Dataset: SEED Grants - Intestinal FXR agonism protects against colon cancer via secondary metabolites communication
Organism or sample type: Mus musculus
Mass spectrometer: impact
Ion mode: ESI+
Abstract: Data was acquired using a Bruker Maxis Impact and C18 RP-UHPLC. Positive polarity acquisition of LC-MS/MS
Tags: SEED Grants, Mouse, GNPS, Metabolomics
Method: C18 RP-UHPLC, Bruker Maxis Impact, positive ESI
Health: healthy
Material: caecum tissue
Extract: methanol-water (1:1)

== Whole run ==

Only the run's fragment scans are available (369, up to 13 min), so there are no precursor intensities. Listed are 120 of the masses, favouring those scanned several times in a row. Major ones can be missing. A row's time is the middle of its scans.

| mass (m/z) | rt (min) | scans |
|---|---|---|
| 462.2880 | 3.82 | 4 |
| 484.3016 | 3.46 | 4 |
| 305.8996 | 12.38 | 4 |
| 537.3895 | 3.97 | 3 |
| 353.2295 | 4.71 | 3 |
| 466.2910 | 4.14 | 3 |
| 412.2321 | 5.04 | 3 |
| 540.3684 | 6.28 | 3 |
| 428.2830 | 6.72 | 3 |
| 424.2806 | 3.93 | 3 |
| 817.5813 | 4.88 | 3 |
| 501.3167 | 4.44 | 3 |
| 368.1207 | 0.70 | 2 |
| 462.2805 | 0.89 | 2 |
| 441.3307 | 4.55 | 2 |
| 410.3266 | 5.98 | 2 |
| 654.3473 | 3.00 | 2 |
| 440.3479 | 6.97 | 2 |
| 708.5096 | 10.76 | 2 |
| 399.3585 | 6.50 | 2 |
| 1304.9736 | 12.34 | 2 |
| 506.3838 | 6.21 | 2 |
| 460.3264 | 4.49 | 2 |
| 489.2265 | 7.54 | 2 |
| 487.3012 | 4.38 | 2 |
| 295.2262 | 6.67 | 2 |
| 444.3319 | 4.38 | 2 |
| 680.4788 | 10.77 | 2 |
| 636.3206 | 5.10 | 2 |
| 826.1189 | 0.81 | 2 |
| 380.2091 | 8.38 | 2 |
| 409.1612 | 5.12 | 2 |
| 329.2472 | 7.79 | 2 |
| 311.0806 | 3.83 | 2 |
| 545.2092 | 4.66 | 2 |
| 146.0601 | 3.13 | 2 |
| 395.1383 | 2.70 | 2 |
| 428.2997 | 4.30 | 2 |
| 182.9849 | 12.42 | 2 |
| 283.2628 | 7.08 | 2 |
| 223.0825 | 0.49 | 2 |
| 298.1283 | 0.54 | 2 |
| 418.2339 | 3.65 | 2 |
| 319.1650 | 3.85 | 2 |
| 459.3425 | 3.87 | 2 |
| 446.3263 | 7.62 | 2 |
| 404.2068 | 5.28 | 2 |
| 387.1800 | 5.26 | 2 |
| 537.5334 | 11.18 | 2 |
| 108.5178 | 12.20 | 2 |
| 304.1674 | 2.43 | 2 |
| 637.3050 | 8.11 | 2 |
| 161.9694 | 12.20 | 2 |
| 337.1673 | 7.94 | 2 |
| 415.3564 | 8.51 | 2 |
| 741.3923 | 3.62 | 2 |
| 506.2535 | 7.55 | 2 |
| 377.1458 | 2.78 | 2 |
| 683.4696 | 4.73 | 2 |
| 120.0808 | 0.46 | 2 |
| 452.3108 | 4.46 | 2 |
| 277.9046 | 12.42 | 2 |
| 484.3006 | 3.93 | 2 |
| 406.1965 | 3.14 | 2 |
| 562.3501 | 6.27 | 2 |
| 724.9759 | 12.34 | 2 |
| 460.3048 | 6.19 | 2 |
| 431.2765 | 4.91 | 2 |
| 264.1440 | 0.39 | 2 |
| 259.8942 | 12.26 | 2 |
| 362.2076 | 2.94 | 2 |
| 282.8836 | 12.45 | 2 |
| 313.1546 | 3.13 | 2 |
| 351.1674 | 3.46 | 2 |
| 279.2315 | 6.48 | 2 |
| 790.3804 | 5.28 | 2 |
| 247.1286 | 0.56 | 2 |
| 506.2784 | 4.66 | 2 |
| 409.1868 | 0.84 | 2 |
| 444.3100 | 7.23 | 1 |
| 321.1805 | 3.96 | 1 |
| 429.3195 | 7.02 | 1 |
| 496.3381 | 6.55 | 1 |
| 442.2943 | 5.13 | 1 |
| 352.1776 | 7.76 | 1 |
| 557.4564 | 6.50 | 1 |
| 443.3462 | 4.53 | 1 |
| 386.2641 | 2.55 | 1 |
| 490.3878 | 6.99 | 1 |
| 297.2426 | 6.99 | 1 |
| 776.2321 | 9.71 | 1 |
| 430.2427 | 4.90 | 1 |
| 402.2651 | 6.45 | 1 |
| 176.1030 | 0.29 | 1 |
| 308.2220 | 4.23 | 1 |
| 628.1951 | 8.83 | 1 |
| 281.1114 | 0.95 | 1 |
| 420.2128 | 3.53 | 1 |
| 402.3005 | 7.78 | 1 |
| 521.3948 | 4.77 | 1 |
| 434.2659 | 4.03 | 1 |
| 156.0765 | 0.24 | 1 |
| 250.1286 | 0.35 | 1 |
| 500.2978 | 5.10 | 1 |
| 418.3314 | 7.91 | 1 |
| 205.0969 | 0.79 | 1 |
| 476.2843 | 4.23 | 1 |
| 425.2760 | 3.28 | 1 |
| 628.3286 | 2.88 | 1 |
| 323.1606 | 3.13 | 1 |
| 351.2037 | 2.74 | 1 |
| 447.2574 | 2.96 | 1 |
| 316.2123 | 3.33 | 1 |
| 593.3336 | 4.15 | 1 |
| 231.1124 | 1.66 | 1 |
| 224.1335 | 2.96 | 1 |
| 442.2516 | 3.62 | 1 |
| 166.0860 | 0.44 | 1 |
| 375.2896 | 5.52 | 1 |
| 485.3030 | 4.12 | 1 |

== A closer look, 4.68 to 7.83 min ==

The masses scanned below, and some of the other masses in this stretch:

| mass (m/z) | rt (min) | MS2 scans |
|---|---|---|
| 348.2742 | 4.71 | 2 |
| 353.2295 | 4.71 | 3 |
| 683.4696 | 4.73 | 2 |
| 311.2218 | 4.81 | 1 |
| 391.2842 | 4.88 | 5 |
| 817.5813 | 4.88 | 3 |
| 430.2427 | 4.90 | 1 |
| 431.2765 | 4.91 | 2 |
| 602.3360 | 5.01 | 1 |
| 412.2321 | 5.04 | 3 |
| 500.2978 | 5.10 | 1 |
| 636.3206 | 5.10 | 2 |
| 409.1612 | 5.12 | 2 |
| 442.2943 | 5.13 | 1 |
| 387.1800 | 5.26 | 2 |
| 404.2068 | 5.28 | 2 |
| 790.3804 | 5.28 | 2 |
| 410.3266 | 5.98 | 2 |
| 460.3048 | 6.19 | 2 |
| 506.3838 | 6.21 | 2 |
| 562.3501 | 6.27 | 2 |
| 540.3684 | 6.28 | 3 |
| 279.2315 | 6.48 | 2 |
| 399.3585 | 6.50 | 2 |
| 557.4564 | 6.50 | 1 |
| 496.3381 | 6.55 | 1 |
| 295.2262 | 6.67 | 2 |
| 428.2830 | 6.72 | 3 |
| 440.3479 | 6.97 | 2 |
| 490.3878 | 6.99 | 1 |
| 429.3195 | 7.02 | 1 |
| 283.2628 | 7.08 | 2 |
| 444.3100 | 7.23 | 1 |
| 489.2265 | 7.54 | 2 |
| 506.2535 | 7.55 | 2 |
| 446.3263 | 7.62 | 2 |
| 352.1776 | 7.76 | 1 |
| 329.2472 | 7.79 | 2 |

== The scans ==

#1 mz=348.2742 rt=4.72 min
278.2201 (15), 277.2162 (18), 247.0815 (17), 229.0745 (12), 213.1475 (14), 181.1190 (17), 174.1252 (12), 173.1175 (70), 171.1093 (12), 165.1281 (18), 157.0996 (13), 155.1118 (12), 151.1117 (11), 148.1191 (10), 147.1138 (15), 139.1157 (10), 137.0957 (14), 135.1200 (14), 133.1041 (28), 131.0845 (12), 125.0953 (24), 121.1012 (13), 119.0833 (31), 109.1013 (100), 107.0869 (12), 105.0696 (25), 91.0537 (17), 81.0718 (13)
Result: C18H38NO5+; most likely C18H34O5 as [M+NH4]+. No structure assigned.
Peaks: 277.2162 = C18H29O2+; 173.1175 = C9H17O3+; 165.1281 = C11H17O+; 151.1117 = C10H15O+; 137.0957 = C9H13O+; 125.0953 = C8H13O+; 121.1012 = C9H13+; 109.1013 = C8H13+; 105.0696 = C8H9+; 91.0537 = C7H7+

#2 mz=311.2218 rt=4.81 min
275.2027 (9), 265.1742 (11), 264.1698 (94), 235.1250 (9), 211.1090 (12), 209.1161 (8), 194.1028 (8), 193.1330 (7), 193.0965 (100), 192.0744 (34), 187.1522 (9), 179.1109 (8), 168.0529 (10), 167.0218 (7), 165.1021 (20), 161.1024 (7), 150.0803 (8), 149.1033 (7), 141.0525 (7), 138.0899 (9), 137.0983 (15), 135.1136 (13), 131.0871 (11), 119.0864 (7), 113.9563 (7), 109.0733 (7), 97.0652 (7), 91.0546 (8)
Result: Fragments with one fitting formula: 97.0652 C6H9O+, 91.0546 C7H7+.

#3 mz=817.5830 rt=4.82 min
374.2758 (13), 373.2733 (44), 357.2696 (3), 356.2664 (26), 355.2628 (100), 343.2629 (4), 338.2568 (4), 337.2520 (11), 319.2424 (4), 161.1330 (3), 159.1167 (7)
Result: Composition C48H81O10+; not identified further.
Peaks: 373.2733 = C24H37O3+; 355.2628 = C24H35O2+; 337.2520 = C24H33O+; 159.1167 = C12H15+

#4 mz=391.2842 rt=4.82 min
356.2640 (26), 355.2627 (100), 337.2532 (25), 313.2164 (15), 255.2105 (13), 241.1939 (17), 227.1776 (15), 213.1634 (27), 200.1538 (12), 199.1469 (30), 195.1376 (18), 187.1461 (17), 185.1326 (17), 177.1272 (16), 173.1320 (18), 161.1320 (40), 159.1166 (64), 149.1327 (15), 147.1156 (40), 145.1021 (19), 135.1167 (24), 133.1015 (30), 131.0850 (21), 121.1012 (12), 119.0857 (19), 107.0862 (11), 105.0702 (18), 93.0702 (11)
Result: C24H39O4+; most likely C24H38O4 as [M+H]+. No structure assigned. Likely class: Steroids and steroid derivatives.
Chance of each structure: 0.16 CC(CCC(=O)O)C1CCC2C3CC(=O)C4CC(O)CCC4(C)C3CCC12C as [M+H]+; 0.06 3beta,7beta-Dihydroxychol-5-en-24-oic Acid, CC(CCC(=O)O)C1CCC2C3C(O)C=C4CC(O)CCC4(C)C3CCC12C as [M+H]+; 0.04 Muricholic acid, CC(CCC(=O)O)C1CCC2C3C(O)C(O)C4CC(O)CCC4(C)C3CCC12C as [M+H-H2O]+; 0.04 12alpha-hydroxy-3-oxo-5beta-cholan-24-oate, CC(CCC(=O)O)C1CCC2C3CCC4CC(=O)CCC4(C)C3CC(O)C12C as [M+H]+; 0.70 other
Peaks: 355.2627 = C24H35O2+ (2 H2O lost); 337.2532 = C24H33O+ (3 H2O lost); 313.2164 = C21H29O2+; 255.2105 = C19H27+; 213.1634 = C16H21+; 195.1376 = C12H19O2+; 185.1326 = C14H17+; 177.1272 = C12H17O+; 173.1320 = C13H17+; 161.1320 = C12H17+; 159.1166 = C12H15+; 149.1327 = C11H17+; 145.1021 = C11H13+; 135.1167 = C10H15+; 133.1015 = C10H13+; 131.0850 = C10H11+; 121.1012 = C9H13+; 119.0857 = C9H11+; 107.0862 = C8H11+; 105.0702 = C8H9+; 93.0702 = C7H9+

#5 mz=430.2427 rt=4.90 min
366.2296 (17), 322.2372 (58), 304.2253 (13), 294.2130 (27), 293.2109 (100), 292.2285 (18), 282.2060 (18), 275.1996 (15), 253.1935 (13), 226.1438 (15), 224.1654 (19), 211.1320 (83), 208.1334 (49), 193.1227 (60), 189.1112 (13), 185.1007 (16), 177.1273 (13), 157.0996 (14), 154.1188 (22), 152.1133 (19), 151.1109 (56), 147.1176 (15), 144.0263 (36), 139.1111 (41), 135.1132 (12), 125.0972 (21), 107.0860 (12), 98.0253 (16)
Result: Fragments with one fitting formula: 135.1132 C5H15N2O2+, 107.0860 C8H11+.

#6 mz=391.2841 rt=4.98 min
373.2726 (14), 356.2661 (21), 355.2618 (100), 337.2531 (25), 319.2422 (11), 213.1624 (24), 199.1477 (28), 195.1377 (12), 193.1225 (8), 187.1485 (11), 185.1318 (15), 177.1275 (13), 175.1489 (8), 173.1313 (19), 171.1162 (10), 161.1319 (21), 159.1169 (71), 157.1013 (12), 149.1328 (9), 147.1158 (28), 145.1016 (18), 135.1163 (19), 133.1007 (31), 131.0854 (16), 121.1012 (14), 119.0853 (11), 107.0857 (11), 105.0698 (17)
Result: Composition C24H39O4+; not identified further. Likely class: Steroids and steroid derivatives.
Peaks: 373.2726 = C24H37O3+ (H2O lost); 355.2618 = C24H35O2+ (2 H2O lost); 337.2531 = C24H33O+ (3 H2O lost); 319.2422 = C24H31+; 199.1477 = C15H19+; 195.1377 = C12H19O2+; 193.1225 = C12H17O2+; 187.1485 = C14H19+; 185.1318 = C14H17+; 177.1275 = C12H17O+; 175.1489 = C13H19+; 171.1162 = C13H15+; 161.1319 = C12H17+; 159.1169 = C12H15+; 157.1013 = C12H13+; 149.1328 = C11H17+; 145.1016 = C11H13+; 135.1163 = C10H15+; 133.1007 = C10H13+; 131.0854 = C10H11+; 121.1012 = C9H13+; 119.0853 = C9H11+; 107.0857 = C8H11+; 105.0698 = C8H9+

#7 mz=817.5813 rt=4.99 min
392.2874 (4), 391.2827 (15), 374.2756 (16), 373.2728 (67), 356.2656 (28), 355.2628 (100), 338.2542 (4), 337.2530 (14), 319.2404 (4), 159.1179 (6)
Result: Composition C48H81O10+; not identified further. Likely class: Steroids and steroid derivatives.
Peaks: 391.2827 = C24H39O4+; 373.2728 = C24H37O3+; 355.2628 = C24H35O2+; 337.2530 = C24H33O+

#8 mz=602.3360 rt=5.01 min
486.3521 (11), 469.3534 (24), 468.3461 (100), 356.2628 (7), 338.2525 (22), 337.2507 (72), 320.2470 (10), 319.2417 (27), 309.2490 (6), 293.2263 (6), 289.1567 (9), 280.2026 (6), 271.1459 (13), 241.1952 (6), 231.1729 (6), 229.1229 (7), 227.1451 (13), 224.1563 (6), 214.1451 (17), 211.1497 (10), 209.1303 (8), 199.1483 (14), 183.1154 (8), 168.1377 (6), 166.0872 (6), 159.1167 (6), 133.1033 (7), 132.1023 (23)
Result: C30H52NO9S+; most likely C30H51NO9S as [M+H]+. No structure assigned.
Peaks: 469.3534 = C27H49O6+; 468.3461 = C27H48O6+•; 356.2628 = C20H38NO2S+; 319.2417 = C24H31+; 293.2263 = C22H29+; 241.1952 = C18H25+; 229.1229 = C15H17O2+; 199.1483 = C15H19+; 168.1377 = C10H18NO+; 159.1167 = C12H15+; 132.1023 = C6H14NO2+

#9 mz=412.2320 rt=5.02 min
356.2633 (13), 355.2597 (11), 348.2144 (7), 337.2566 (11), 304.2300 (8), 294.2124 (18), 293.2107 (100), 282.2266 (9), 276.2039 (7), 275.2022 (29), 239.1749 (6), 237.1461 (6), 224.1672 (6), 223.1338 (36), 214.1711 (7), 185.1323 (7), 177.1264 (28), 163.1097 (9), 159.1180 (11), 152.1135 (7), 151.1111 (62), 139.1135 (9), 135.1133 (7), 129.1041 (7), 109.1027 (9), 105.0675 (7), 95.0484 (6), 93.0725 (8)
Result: Tentative composition C21H34NO7+.
Peaks: 293.2107 = C18H29O3+; 223.1338 = C13H19O3+; 185.1323 = C14H17+; 177.1264 = C12H17O+; 151.1111 = C10H15O+; 95.0484 = C6H7O+

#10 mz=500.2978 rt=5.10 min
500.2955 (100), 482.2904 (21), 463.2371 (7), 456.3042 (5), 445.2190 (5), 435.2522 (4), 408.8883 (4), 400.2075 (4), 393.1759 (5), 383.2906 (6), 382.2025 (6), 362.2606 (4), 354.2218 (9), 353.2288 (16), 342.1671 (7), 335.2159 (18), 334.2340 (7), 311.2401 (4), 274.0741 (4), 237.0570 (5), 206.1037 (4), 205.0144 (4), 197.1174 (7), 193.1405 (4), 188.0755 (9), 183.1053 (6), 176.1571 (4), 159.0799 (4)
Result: Tentative composition C27H43NNaO6+.

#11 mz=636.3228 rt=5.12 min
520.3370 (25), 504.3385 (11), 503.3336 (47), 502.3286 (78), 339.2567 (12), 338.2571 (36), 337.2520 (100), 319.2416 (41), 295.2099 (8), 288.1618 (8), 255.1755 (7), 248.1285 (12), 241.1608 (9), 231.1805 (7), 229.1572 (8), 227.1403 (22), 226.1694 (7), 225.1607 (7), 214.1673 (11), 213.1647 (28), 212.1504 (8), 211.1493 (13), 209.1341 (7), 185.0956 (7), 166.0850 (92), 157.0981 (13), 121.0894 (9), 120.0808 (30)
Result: C33H50NO9S+; most likely C33H49NO9S as [M+H]+. No structure assigned.
Chance of each structure for C33H49NO9S [M+H]+: 0.16 CC(CCC(=O)NC(Cc1ccccc1)C(=O)O)C1CCC2C3C(O)CC4CC(OS(=O)(=O)O)CCC4(C)C3CC(O)C12C (in silico); 0.06 CC(CCC(=O)NC(Cc1ccccc1)C(=O)O)C1CCC2C3C(O)CC4CC(O)CCC4(C)C3CC(OS(=O)(=O)O)C12C (in silico); 0.78 other
Peaks: 502.3286 = C30H46O6+•; 337.2520 = C24H33O+; 319.2416 = C24H31+; 295.2099 = C18H31OS+; 288.1618 = C14H26NO3S+; 248.1285 = C14H18NO3+; 213.1647 = C16H21+; 185.0956 = C13H13O+; 120.0808 = C8H10N+

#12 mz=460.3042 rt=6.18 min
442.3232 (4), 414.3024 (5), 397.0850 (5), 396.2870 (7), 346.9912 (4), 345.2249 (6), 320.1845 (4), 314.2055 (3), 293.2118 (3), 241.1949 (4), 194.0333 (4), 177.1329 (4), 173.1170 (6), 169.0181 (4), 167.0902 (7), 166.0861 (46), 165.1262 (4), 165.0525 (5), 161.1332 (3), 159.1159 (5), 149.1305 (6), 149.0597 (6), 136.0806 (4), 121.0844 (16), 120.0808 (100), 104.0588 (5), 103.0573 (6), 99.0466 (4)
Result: C27H42NO5+; most likely C27H41NO5 as [M+H]+. No structure assigned.
Peaks: 320.1845 = C18H26NO4+; 173.1170 = C9H17O3+; 166.0861 = C9H12NO2+; 159.1159 = C12H15+; 149.0597 = C9H9O2+; 120.0808 = C8H10N+

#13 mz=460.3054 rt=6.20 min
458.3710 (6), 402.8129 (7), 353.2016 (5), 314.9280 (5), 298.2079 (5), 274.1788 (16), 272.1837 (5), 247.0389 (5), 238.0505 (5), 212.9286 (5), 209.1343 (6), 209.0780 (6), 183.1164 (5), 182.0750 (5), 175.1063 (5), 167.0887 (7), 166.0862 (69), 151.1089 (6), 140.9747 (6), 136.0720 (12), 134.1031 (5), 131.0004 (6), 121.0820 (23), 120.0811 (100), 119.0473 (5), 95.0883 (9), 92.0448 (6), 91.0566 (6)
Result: C27H42NO5+; most likely C27H41NO5 as [M+H]+. No structure assigned.
Peaks: 183.1164 = C14H15+; 166.0862 = C9H12NO2+; 120.0811 = C8H10N+

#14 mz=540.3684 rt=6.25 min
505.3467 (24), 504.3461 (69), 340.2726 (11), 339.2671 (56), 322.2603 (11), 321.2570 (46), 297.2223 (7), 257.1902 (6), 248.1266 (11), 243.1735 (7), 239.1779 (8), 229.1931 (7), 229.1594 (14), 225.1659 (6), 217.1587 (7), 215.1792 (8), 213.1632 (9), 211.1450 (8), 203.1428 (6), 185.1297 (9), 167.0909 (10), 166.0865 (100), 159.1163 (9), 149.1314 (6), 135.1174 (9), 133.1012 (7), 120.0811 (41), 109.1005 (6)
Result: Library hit: Phe-DCA; C33H49NO5; [M+H]+; CC(CCC(=O)NC(Cc1ccccc1)C(=O)O)C1CCC2C3CCC4CC(O)CCC4(C)C3CC(O)C12C. Ambiguous: Phenylalanine conjugated chenodeoxycholic acid (CC(CCC(=O)NC(Cc1ccccc1)C(=O)O)C1CCC2C3C(O)CC4CC(O)CCC4(C)C3CCC12C) fits too.
Peaks: 504.3461 = C33H46NO3+ (2 H2O lost); 339.2671 = C24H35O+; 321.2570 = C24H33+; 297.2223 = C21H29O+; 257.1902 = C18H25O+; 243.1735 = C17H23O+; 229.1594 = C16H21O+; 215.1792 = C16H23+; 213.1632 = C16H21+; 203.1428 = C14H19O+; 166.0865 = C9H12NO2+; 159.1163 = C12H15+; 135.1174 = C10H15+; 133.1012 = C10H13+; 120.0811 = C8H10N+; 109.1005 = C8H13+

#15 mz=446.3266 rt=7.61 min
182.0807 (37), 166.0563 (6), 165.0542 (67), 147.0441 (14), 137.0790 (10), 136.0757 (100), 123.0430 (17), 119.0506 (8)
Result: Composition C27H44NO4+; not identified further.
Peaks: 182.0807 = C9H12NO3+; 165.0542 = C9H9O3+; 147.0441 = C9H7O2+; 136.0757 = C8H10NO+

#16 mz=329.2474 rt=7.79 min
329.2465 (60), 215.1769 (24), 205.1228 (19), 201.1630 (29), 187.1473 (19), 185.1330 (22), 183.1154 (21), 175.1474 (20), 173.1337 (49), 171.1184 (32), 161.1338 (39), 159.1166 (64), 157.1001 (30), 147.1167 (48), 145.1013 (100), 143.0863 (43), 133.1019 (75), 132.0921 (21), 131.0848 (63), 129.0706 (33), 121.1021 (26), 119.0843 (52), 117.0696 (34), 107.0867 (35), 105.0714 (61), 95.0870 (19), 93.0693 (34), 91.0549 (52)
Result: Composition C22H33O2+; not identified further.
Peaks: 329.2465 = C22H33O2+ (precursor); 205.1228 = C13H17O2+; 201.1630 = C15H21+; 187.1473 = C14H19+; 185.1330 = C14H17+; 175.1474 = C13H19+; 159.1166 = C12H15+; 147.1167 = C11H15+; 145.1013 = C11H13+; 143.0863 = C11H11+; 133.1019 = C10H13+; 131.0848 = C10H11+; 129.0706 = C10H9+; 121.1021 = C9H13+; 117.0696 = C9H9+; 93.0693 = C7H9+; 91.0549 = C7H7+

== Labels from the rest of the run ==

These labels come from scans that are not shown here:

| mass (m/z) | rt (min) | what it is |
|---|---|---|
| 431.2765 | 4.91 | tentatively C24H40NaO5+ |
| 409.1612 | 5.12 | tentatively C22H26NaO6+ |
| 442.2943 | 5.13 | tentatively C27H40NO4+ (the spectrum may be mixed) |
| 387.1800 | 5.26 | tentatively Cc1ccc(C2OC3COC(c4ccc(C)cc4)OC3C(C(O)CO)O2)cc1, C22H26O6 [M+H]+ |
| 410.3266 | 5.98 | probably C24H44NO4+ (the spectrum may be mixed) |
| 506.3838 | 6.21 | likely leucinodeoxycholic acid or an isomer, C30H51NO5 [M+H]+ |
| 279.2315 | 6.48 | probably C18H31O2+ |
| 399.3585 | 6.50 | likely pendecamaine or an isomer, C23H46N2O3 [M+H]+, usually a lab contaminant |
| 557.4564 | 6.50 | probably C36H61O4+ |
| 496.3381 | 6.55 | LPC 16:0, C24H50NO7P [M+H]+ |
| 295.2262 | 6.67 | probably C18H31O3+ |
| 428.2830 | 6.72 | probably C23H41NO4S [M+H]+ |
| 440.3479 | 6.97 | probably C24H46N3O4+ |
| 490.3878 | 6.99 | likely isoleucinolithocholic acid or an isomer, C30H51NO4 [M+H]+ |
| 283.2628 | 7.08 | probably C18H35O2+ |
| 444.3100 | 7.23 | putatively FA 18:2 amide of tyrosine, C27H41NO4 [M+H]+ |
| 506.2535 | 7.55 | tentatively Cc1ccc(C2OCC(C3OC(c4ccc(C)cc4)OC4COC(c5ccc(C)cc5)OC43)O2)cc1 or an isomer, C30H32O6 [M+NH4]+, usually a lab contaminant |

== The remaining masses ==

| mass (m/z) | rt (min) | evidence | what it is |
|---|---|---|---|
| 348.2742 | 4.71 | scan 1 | probably C18H34O5 [M+NH4]+ |
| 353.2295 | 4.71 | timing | probably [M+Na]+ of the molecule that gives 348.2742 (C18H34O5) |
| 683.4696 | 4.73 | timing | probably [2M+Na]+ of the molecule that gives 348.2742 (C18H34O5) |
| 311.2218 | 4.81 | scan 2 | unlabelled |
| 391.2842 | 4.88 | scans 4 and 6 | probably C24H38O4 [M+H]+ |
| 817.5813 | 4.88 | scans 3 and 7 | C48H81O10+ |
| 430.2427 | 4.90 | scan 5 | unlabelled |
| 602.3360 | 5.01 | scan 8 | probably C30H51NO9S [M+H]+ |
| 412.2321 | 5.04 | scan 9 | tentatively C21H34NO7+ |
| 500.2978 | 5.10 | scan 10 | tentatively C27H43NNaO6+ |
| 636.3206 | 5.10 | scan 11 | probably C33H49NO9S [M+H]+ |
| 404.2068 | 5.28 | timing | probably [M+NH4]+ of the molecule that gives 387.1800 (C22H26O6) |
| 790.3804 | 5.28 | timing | probably [2M+NH4]+ of the molecule that gives 387.1800 (C22H26O6) |
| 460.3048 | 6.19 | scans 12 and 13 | probably C27H41NO5 [M+H]+ |
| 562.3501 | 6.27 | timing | probably [M+Na]+ of the molecule that gives 540.3684 (putatively Phe-DCA or an isomer) |
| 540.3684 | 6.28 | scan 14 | putatively Phe-DCA or an isomer, C33H49NO5 [M+H]+ |
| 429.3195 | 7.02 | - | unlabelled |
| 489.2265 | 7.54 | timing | probably [M+H]+ of the molecule that gives 506.2535 (C30H32O6), usually a lab contaminant |
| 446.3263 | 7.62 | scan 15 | C27H44NO4+ |
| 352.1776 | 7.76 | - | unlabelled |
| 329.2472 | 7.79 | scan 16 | C22H33O2+ |

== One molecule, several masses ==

- At 4.71 min, 3 masses probably come from one molecule, C18H34O5: 348.2742 [M+NH4]+, 353.2295 [M+Na]+ and 683.4696 [2M+Na]+.
- At 5.26 min, 3 masses probably come from one molecule, tentatively Cc1ccc(C2OC3COC(c4ccc(C)cc4)OC3C(C(O)CO)O2)cc1 (C22H26O6): 387.1800 [M+H]+, 404.2068 [M+NH4]+ and 790.3804 [2M+NH4]+.
- At 6.28 min, 2 masses probably come from one molecule, putatively Phe-DCA or an isomer (C33H49NO5): 540.3684 [M+H]+ and 562.3501 [M+Na]+.
- At 7.55 min, 2 masses probably come from one molecule, tentatively Cc1ccc(C2OCC(C3OC(c4ccc(C)cc4)OC4COC(c5ccc(C)cc5)OC43)O2)cc1 or an isomer (C30H32O6), usually a lab contaminant: 506.2535 [M+NH4]+ and 489.2265 [M+H]+.